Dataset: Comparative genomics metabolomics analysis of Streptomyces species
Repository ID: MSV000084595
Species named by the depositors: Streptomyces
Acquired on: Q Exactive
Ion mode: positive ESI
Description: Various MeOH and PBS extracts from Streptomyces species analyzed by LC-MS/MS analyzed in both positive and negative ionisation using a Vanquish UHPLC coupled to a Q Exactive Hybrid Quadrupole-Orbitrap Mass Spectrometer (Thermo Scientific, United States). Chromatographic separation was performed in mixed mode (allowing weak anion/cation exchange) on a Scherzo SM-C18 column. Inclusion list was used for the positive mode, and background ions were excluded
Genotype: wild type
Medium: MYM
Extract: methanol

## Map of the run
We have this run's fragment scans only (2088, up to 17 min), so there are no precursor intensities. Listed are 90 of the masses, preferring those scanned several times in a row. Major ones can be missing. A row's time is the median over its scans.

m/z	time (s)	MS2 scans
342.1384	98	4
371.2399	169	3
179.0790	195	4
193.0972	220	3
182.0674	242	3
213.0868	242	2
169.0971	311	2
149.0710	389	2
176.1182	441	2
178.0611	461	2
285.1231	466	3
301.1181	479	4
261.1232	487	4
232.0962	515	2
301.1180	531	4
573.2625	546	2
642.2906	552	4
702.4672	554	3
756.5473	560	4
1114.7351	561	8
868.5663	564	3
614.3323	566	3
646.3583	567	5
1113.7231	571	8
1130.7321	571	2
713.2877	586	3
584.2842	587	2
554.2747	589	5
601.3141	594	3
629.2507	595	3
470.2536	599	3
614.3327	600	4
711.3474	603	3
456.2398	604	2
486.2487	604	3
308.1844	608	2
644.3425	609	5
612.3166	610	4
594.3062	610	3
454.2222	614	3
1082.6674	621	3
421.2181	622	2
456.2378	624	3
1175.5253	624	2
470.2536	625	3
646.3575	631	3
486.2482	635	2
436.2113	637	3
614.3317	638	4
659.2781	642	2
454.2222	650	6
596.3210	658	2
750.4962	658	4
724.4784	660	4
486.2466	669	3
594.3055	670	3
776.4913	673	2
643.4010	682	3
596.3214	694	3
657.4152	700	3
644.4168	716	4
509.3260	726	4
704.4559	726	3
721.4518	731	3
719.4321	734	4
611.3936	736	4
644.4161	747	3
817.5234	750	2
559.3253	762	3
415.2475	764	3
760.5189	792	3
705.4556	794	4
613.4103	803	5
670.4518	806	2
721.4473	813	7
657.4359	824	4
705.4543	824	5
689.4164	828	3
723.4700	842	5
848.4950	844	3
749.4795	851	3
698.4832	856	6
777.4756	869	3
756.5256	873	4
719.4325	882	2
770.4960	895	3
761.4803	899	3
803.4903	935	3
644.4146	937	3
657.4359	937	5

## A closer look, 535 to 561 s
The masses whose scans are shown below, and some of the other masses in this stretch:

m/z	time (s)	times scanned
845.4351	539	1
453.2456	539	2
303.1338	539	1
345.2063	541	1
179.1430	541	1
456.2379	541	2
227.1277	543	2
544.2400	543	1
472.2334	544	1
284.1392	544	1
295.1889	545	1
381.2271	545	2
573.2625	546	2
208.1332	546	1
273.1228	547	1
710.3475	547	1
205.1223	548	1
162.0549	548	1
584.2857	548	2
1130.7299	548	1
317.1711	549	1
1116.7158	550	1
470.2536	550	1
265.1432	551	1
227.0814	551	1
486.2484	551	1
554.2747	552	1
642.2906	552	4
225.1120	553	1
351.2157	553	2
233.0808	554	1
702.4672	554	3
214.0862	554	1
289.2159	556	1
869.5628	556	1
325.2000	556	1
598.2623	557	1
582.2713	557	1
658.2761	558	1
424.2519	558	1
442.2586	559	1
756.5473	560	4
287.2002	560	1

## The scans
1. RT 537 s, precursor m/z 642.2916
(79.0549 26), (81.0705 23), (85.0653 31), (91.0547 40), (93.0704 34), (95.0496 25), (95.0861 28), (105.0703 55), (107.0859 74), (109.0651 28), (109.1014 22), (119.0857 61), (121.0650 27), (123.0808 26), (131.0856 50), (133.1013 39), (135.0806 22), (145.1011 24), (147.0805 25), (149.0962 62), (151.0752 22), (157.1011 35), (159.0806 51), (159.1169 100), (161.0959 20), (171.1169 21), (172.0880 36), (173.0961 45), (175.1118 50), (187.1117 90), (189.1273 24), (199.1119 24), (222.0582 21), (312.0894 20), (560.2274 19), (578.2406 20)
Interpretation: Low-mass fragments fit 171.1169 C13H15+, 159.1169 C12H15+, 157.1011 C12H13+, 149.0962 C10H13O+, 145.1011 C11H13+, 135.0806 C9H11O+, 133.1013 C10H13+, 131.0856 C10H11+, 123.0808 C8H11O+, 121.0650 C8H9O+, 119.0857 C9H11+, 109.1014 C8H13+, 109.0651 C7H9O+, 107.0859 C8H11+, 105.0703 C8H9+, 95.0861 C7H11+, 95.0496 C6H7O+, 93.0704 C7H9+, 91.0547 C7H7+, 85.0653 C5H9O+, 81.0705 C6H9+, 79.0549 C6H7+. Commonly read as 91.0547 (benzyl or tropylium), though other structures fit. Tentative formulas, best first: C34H44NO11+, score 0.30.

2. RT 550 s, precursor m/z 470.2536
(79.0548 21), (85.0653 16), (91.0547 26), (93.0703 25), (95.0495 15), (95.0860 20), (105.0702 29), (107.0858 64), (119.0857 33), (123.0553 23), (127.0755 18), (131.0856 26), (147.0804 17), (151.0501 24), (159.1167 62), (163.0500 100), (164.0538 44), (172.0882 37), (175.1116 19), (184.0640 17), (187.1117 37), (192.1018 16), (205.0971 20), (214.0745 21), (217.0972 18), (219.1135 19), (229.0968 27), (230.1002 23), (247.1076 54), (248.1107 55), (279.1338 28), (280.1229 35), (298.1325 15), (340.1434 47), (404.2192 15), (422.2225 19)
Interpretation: The ion is C27H36NO6+. A better scan would help confirm this.

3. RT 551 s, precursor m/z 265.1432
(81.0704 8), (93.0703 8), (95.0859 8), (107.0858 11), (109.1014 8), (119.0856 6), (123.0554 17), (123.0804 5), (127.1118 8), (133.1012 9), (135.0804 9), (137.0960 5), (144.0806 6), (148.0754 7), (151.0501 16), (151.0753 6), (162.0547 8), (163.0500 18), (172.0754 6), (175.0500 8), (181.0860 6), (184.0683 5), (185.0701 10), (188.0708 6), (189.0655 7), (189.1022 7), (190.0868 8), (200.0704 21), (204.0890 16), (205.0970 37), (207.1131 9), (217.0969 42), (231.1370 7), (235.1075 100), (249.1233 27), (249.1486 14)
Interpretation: The ion is C15H21O4+. A better scan would help confirm this. Some main peaks are unassigned, so the spectrum may be mixed.

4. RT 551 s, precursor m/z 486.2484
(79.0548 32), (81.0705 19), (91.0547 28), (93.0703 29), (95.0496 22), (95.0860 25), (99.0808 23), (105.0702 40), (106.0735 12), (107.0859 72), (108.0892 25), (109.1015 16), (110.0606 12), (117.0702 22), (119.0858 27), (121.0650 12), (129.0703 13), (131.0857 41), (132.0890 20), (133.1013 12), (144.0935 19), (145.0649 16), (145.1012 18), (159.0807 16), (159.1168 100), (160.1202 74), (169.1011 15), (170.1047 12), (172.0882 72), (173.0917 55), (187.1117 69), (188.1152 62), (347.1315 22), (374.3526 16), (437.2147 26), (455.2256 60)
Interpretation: Ion formula probably C27H36NO7+.
Peak formulas, by exact mass:
- 79.0548 C6H7+
- 81.0705 C6H9+
- 91.0547 C7H7+
- 93.0703 C7H9+
- 95.0496 C6H7O+
- 95.0860 C7H11+
- 99.0808 C6H11O+
- 105.0702 C8H9+
- 107.0859 C8H11+
- 109.1015 C8H13+
- 110.0606 C6H8NO+
- 117.0702 C9H9+
- 119.0858 C9H11+
- 121.0650 C8H9O+
- 129.0703 C10H9+
- 131.0857 C10H11+
- 133.1013 C10H13+
- 144.0935 C11H12+•
- 145.0649 C10H9O+
- 145.1012 C11H13+
- 159.0807 C11H11O+
- 159.1168 C12H15+
- 169.1011 C13H13+
- 172.0882 C12H12O+•
- 187.1117 C13H15O+

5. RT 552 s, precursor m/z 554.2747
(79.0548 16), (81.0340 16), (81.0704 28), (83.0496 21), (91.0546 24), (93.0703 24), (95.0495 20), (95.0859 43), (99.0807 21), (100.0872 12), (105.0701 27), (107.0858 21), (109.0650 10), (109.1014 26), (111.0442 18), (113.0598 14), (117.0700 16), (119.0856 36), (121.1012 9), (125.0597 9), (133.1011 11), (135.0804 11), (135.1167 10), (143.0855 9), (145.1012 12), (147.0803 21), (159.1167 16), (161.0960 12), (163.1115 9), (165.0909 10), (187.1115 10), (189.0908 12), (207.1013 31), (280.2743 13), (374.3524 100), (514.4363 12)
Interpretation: Low-mass fragments fit 161.0960 C11H13O+, 159.1167 C12H15+, 147.0803 C10H11O+, 145.1012 C11H13+, 143.0855 C11H11+, 135.1167 C10H15+, 135.0804 C9H11O+, 133.1011 C10H13+, 125.0597 C7H9O2+, 121.1012 C9H13+, 119.0856 C9H11+, 117.0700 C9H9+, 113.0598 C6H9O2+, 111.0442 C6H7O2+, 109.1014 C8H13+, 109.0650 C7H9O+, 107.0858 C8H11+, 105.0701 C8H9+, 100.0872 C4H10N3+, 99.0807 C6H11O+, 95.0859 C7H11+, 95.0495 C6H7O+, 93.0703 C7H9+, 91.0546 C7H7+, 83.0496 C5H7O+, 81.0704 C6H9+, 81.0340 C5H5O+, 79.0548 C6H7+. Commonly read as 91.0546 (benzyl or tropylium), though other structures fit.

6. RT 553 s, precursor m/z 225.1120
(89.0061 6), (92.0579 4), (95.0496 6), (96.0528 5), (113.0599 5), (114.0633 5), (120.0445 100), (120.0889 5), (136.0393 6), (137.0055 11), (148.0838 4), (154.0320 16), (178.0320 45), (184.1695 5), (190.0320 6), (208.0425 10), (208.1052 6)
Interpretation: The ion is C12H17O4+. A better scan would help confirm this. Some main peaks are unassigned, so the spectrum may be mixed.

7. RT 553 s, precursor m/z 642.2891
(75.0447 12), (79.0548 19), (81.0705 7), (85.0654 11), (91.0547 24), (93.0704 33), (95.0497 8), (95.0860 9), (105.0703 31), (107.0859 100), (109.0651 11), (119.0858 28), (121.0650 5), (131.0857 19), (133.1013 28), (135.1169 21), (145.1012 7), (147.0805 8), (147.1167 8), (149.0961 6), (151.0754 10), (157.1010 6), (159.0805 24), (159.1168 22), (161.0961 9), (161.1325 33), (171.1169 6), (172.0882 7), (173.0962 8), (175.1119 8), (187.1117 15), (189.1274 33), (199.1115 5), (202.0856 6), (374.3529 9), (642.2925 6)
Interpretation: Low-mass fragments fit 171.1169 C13H15+, 161.1325 C12H17+, 159.1168 C12H15+, 157.1010 C12H13+, 149.0961 C10H13O+, 147.1167 C11H15+, 145.1012 C11H13+, 135.1169 C10H15+, 133.1013 C10H13+, 131.0857 C10H11+, 121.0650 C8H9O+, 119.0858 C9H11+, 109.0651 C7H9O+, 107.0859 C8H11+, 105.0703 C8H9+, 95.0860 C7H11+, 95.0497 C6H7O+, 93.0704 C7H9+, 91.0547 C7H7+, 85.0654 C5H9O+, 81.0705 C6H9+, 79.0548 C6H7+, 75.0447 C3H7O2+. Commonly read as 91.0547 (benzyl or tropylium), though other structures fit.

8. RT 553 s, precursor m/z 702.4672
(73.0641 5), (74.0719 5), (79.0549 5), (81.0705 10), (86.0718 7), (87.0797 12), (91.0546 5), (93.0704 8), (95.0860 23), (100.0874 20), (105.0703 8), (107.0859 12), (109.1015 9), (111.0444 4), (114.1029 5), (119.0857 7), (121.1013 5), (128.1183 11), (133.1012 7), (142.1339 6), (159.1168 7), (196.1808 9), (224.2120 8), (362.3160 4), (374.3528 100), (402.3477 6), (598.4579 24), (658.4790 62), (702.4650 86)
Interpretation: Precursor loses CO2 to 658.4790. Low-mass fragments fit 159.1168 C12H15+, 142.1339 C7H16N3+, 133.1012 C10H13+, 128.1183 C6H14N3+, 121.1013 C9H13+, 119.0857 C9H11+, 114.1029 C5H12N3+, 109.1015 C8H13+, 107.0859 C8H11+, 105.0703 C8H9+, 100.0874 C4H10N3+, 95.0860 C7H11+, 93.0704 C7H9+, 86.0718 C3H8N3+, 81.0705 C6H9+, 79.0549 C6H7+, 74.0719 C2H8N3+.

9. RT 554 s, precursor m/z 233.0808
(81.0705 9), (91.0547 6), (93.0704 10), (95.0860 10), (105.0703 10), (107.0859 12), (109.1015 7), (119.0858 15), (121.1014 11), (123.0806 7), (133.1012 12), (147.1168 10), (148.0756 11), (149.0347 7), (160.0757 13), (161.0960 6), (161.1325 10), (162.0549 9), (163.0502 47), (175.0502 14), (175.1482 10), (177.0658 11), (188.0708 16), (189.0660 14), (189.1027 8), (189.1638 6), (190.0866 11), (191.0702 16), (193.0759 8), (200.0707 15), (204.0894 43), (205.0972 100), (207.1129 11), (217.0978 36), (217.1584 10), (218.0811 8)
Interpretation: Probably not a sample metabolite as such: calcium adduct ion, CaC7H17N2O4+.

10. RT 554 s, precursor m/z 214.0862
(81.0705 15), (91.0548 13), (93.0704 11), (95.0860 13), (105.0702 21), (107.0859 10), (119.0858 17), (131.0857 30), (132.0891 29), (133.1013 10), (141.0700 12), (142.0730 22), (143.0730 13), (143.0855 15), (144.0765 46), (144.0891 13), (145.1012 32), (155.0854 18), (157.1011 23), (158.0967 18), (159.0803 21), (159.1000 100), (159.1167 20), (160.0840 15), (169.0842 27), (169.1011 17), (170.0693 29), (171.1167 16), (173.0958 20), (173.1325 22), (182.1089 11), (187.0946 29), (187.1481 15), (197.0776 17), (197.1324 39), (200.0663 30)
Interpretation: Ion formula probably C13H12NO2+. Another ion of the same compound would help confirm this. Some main peaks are unassigned, so the spectrum may be mixed.

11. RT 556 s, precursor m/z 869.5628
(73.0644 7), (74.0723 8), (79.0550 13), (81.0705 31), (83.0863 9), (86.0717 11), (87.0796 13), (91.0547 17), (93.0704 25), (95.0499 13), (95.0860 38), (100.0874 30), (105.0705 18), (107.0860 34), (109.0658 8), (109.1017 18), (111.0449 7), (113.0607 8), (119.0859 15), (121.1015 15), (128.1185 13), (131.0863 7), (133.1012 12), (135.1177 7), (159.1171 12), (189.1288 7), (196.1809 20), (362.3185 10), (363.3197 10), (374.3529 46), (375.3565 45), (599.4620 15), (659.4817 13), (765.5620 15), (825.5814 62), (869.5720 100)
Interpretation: Low-mass fragments fit 159.1171 C12H15+, 135.1177 C10H15+, 133.1012 C10H13+, 131.0863 C10H11+, 128.1185 C6H14N3+, 121.1015 C9H13+, 119.0859 C9H11+, 109.1017 C8H13+, 107.0860 C8H11+, 105.0705 C8H9+, 100.0874 C4H10N3+, 95.0860 C7H11+, 95.0499 C6H7O+, 93.0704 C7H9+, 91.0547 C7H7+, 86.0717 C3H8N3+, 81.0705 C6H9+. Commonly read as 91.0547 (benzyl or tropylium), though other structures fit.

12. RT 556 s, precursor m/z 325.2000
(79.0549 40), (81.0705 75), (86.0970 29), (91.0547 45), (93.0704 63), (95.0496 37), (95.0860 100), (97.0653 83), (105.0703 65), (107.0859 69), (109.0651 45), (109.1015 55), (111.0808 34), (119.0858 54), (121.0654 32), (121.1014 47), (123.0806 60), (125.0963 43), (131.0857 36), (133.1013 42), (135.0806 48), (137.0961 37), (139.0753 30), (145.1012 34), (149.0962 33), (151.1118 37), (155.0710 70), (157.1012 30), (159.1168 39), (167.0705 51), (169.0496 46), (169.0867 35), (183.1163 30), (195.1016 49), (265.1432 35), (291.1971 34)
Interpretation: Low-mass fragments fit 169.0867 C9H13O3+, 159.1168 C12H15+, 157.1012 C12H13+, 155.0710 C8H11O3+, 151.1118 C10H15O+, 149.0962 C10H13O+, 145.1012 C11H13+, 137.0961 C9H13O+, 135.0806 C9H11O+, 133.1013 C10H13+, 131.0857 C10H11+, 125.0963 C8H13O+, 123.0806 C8H11O+, 121.1014 C9H13+, 121.0654 C8H9O+, 119.0858 C9H11+, 111.0808 C7H11O+, 109.1015 C8H13+, 109.0651 C7H9O+, 107.0859 C8H11+, 105.0703 C8H9+, 97.0653 C6H9O+, 95.0860 C7H11+, 95.0496 C6H7O+, 93.0704 C7H9+, 91.0547 C7H7+, 86.0970 C5H12N+, 81.0705 C6H9+, 79.0549 C6H7+. Commonly read as 91.0547 (benzyl or tropylium), 86.0970 (leucine or isoleucine immonium), though other structures fit.

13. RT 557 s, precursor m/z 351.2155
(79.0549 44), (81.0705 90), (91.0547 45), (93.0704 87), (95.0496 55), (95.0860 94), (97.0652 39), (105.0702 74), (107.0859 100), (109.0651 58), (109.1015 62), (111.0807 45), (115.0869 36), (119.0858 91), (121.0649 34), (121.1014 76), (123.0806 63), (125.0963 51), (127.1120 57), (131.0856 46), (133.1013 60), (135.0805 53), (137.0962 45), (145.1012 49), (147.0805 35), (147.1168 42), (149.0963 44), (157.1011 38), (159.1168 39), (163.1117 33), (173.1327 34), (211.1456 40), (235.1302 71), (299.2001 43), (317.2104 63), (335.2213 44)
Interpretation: Ion formula probably C18H32NaO5+.
Peak formulas, by exact mass:
- 79.0549 C6H7+
- 81.0705 C6H9+
- 91.0547 C7H7+
- 93.0704 C7H9+
- 95.0496 C6H7O+
- 95.0860 C7H11+
- 97.0652 C6H9O+
- 105.0702 C8H9+
- 107.0859 C8H11+
- 109.0651 C7H9O+
- 109.1015 C8H13+
- 111.0807 C7H11O+
- 119.0858 C9H11+
- 121.0649 C8H9O+
- 121.1014 C9H13+
- 123.0806 C8H11O+
- 125.0963 C8H13O+
- 127.1120 C8H15O+
- 131.0856 C10H11+
- 133.1013 C10H13+
- 135.0805 C9H11O+
- 137.0962 C9H13O+
- 145.1012 C11H13+
- 147.0805 C10H11O+
- 147.1168 C11H15+
- 149.0963 C10H13O+
- 157.1011 C12H13+
- 159.1168 C12H15+
- 163.1117 C11H15O+
- 173.1327 C13H17+
- 235.1302 C12H20NaO3+

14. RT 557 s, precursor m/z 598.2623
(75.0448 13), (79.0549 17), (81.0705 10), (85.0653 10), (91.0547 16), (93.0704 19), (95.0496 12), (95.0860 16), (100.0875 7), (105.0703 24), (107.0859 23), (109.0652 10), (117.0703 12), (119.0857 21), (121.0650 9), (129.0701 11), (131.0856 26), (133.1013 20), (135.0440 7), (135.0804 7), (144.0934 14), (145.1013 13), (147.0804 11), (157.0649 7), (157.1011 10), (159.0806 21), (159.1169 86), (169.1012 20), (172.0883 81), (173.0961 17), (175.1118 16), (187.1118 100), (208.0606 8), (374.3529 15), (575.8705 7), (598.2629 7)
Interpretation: Low-mass fragments fit 169.1012 C13H13+, 159.1169 C12H15+, 157.1011 C12H13+, 145.1013 C11H13+, 135.0804 C9H11O+, 133.1013 C10H13+, 131.0856 C10H11+, 129.0701 C10H9+, 121.0650 C8H9O+, 119.0857 C9H11+, 117.0703 C9H9+, 109.0652 C7H9O+, 107.0859 C8H11+, 105.0703 C8H9+, 100.0875 C4H10N3+, 95.0860 C7H11+, 95.0496 C6H7O+, 93.0704 C7H9+, 91.0547 C7H7+, 85.0653 C5H9O+, 81.0705 C6H9+, 79.0549 C6H7+, 75.0448 C3H7O2+. Commonly read as 91.0547 (benzyl or tropylium), though other structures fit. Tentative formulas, best first: C30H41NNaO10+, score 0.31.

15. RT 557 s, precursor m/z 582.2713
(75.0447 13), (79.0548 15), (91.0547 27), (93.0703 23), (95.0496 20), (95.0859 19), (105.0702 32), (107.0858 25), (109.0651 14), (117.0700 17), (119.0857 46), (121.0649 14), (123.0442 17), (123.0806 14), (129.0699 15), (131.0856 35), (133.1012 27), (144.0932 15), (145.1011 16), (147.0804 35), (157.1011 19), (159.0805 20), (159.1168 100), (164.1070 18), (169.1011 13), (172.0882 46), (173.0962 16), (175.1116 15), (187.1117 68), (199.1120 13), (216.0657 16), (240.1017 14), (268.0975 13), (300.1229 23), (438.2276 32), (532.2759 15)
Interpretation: Low-mass fragments fit 169.1011 C13H13+, 164.1070 C10H14NO+, 159.1168 C12H15+, 157.1011 C12H13+, 147.0804 C10H11O+, 145.1011 C11H13+, 133.1012 C10H13+, 131.0856 C10H11+, 129.0699 C10H9+, 123.0806 C8H11O+, 123.0442 C7H7O2+, 121.0649 C8H9O+, 119.0857 C9H11+, 117.0700 C9H9+, 109.0651 C7H9O+, 107.0858 C8H11+, 105.0702 C8H9+, 95.0859 C7H11+, 95.0496 C6H7O+, 93.0703 C7H9+, 91.0547 C7H7+, 79.0548 C6H7+, 75.0447 C3H7O2+. Commonly read as 91.0547 (benzyl or tropylium), though other structures fit. Tentative formulas, best first: C32H40NO9+, score 0.14.

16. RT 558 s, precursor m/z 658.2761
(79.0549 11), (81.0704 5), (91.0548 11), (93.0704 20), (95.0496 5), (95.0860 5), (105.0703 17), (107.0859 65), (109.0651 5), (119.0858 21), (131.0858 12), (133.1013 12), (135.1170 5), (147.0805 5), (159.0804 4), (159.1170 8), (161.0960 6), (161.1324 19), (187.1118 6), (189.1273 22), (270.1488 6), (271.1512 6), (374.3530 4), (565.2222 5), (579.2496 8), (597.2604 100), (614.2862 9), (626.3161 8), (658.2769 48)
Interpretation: Low-mass fragments fit 161.1324 C12H17+, 161.0960 C11H13O+, 159.1170 C12H15+, 135.1170 C10H15+, 133.1013 C10H13+, 131.0858 C10H11+, 119.0858 C9H11+, 109.0651 C7H9O+, 107.0859 C8H11+, 105.0703 C8H9+, 95.0496 C6H7O+, 93.0704 C7H9+, 91.0548 C7H7+, 79.0549 C6H7+. Tentative formulas, best first: C23H48NO20+, score 0.31.

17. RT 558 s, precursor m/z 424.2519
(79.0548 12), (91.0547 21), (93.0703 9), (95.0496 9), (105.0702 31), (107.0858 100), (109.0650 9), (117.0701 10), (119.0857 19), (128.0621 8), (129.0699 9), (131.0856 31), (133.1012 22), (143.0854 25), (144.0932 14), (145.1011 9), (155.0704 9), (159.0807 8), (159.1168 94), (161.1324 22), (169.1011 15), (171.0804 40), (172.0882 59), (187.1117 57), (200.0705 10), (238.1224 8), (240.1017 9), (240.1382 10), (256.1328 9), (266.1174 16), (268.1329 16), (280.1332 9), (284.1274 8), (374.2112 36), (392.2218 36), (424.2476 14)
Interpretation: Tentative formulas, best first: C23H38NO4S+, score 0.56. Top candidate: [M+H]+ of C23H37NO4S. Assuming C23H38NO4S+: peaks explained: 200.0705 C12H10NO2+, 187.1117 C13H15O+, 171.0804 C12H11O+, 169.1011 C13H13+, 161.1324 C12H17+, 159.1168 C12H15+, 159.0807 C11H11O+, 155.0704 C8H11O3+, 145.1011 C11H13+, 143.0854 C11H11+, 133.1012 C10H13+, 131.0856 C10H11+, 129.0699 C10H9+, 119.0857 C9H11+, 117.0701 C9H9+, 109.0650 C7H9O+, 107.0858 C8H11+, 105.0702 C8H9+, 95.0496 C6H7O+, 93.0703 C7H9+, 91.0547 C7H7+, 79.0548 C6H7+.

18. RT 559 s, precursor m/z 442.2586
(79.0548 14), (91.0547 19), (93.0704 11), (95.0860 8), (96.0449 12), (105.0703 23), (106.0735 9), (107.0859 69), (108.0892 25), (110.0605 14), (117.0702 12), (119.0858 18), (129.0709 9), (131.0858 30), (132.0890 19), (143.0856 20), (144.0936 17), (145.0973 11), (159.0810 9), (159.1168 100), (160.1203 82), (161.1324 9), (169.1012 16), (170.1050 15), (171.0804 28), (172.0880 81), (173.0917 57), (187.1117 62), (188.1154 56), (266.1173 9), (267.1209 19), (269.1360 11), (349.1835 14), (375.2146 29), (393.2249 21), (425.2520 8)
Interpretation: Low-mass fragments fit 169.1012 C13H13+, 161.1324 C12H17+, 159.1168 C12H15+, 145.0973 C6H13N2O2+, 143.0856 C11H11+, 131.0858 C10H11+, 119.0858 C9H11+, 117.0702 C9H9+, 110.0605 C6H8NO+, 107.0859 C8H11+, 105.0703 C8H9+, 96.0449 C5H6NO+, 95.0860 C7H11+, 93.0704 C7H9+, 91.0547 C7H7+, 79.0548 C6H7+. Commonly read as 91.0547 (benzyl or tropylium), though other structures fit.

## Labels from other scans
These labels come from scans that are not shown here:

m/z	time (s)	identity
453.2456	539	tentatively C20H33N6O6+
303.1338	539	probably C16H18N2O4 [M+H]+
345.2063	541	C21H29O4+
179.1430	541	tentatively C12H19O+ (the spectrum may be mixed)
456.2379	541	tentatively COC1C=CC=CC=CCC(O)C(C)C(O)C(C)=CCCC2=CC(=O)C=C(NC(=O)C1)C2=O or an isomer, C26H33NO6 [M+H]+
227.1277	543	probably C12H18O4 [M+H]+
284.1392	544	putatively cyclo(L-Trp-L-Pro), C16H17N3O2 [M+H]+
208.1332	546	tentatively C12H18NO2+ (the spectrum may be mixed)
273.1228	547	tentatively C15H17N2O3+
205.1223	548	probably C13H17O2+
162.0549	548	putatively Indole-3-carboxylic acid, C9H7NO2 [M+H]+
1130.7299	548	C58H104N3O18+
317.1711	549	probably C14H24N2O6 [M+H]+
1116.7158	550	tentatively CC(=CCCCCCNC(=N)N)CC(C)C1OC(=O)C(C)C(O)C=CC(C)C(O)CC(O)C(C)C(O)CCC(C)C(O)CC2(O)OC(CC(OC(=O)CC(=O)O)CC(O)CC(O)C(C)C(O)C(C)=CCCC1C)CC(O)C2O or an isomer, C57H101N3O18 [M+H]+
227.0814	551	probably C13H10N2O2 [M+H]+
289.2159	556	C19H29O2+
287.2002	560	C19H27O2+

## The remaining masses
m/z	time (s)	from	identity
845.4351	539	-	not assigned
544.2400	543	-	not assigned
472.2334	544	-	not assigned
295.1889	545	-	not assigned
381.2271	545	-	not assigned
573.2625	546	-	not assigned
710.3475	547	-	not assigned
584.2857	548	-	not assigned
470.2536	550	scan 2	probably C27H36NO6+
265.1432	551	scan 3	probably C15H21O4+ (the spectrum may be mixed)
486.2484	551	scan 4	tentatively C27H36NO7+
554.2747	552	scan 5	not assigned
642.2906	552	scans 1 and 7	not assigned
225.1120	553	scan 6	probably C12H17O4+ (the spectrum may be mixed)
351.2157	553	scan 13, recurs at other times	tentatively C18H32NaO5+ (perhaps background, or a peak's tail)
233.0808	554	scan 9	probably a calcium adduct ion
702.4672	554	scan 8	not assigned
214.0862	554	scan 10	tentatively C13H12NO2+ (the spectrum may be mixed)
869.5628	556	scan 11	not assigned
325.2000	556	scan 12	not assigned
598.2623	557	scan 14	not assigned
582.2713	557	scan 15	not assigned
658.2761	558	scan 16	not assigned
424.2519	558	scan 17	not assigned
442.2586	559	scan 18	not assigned
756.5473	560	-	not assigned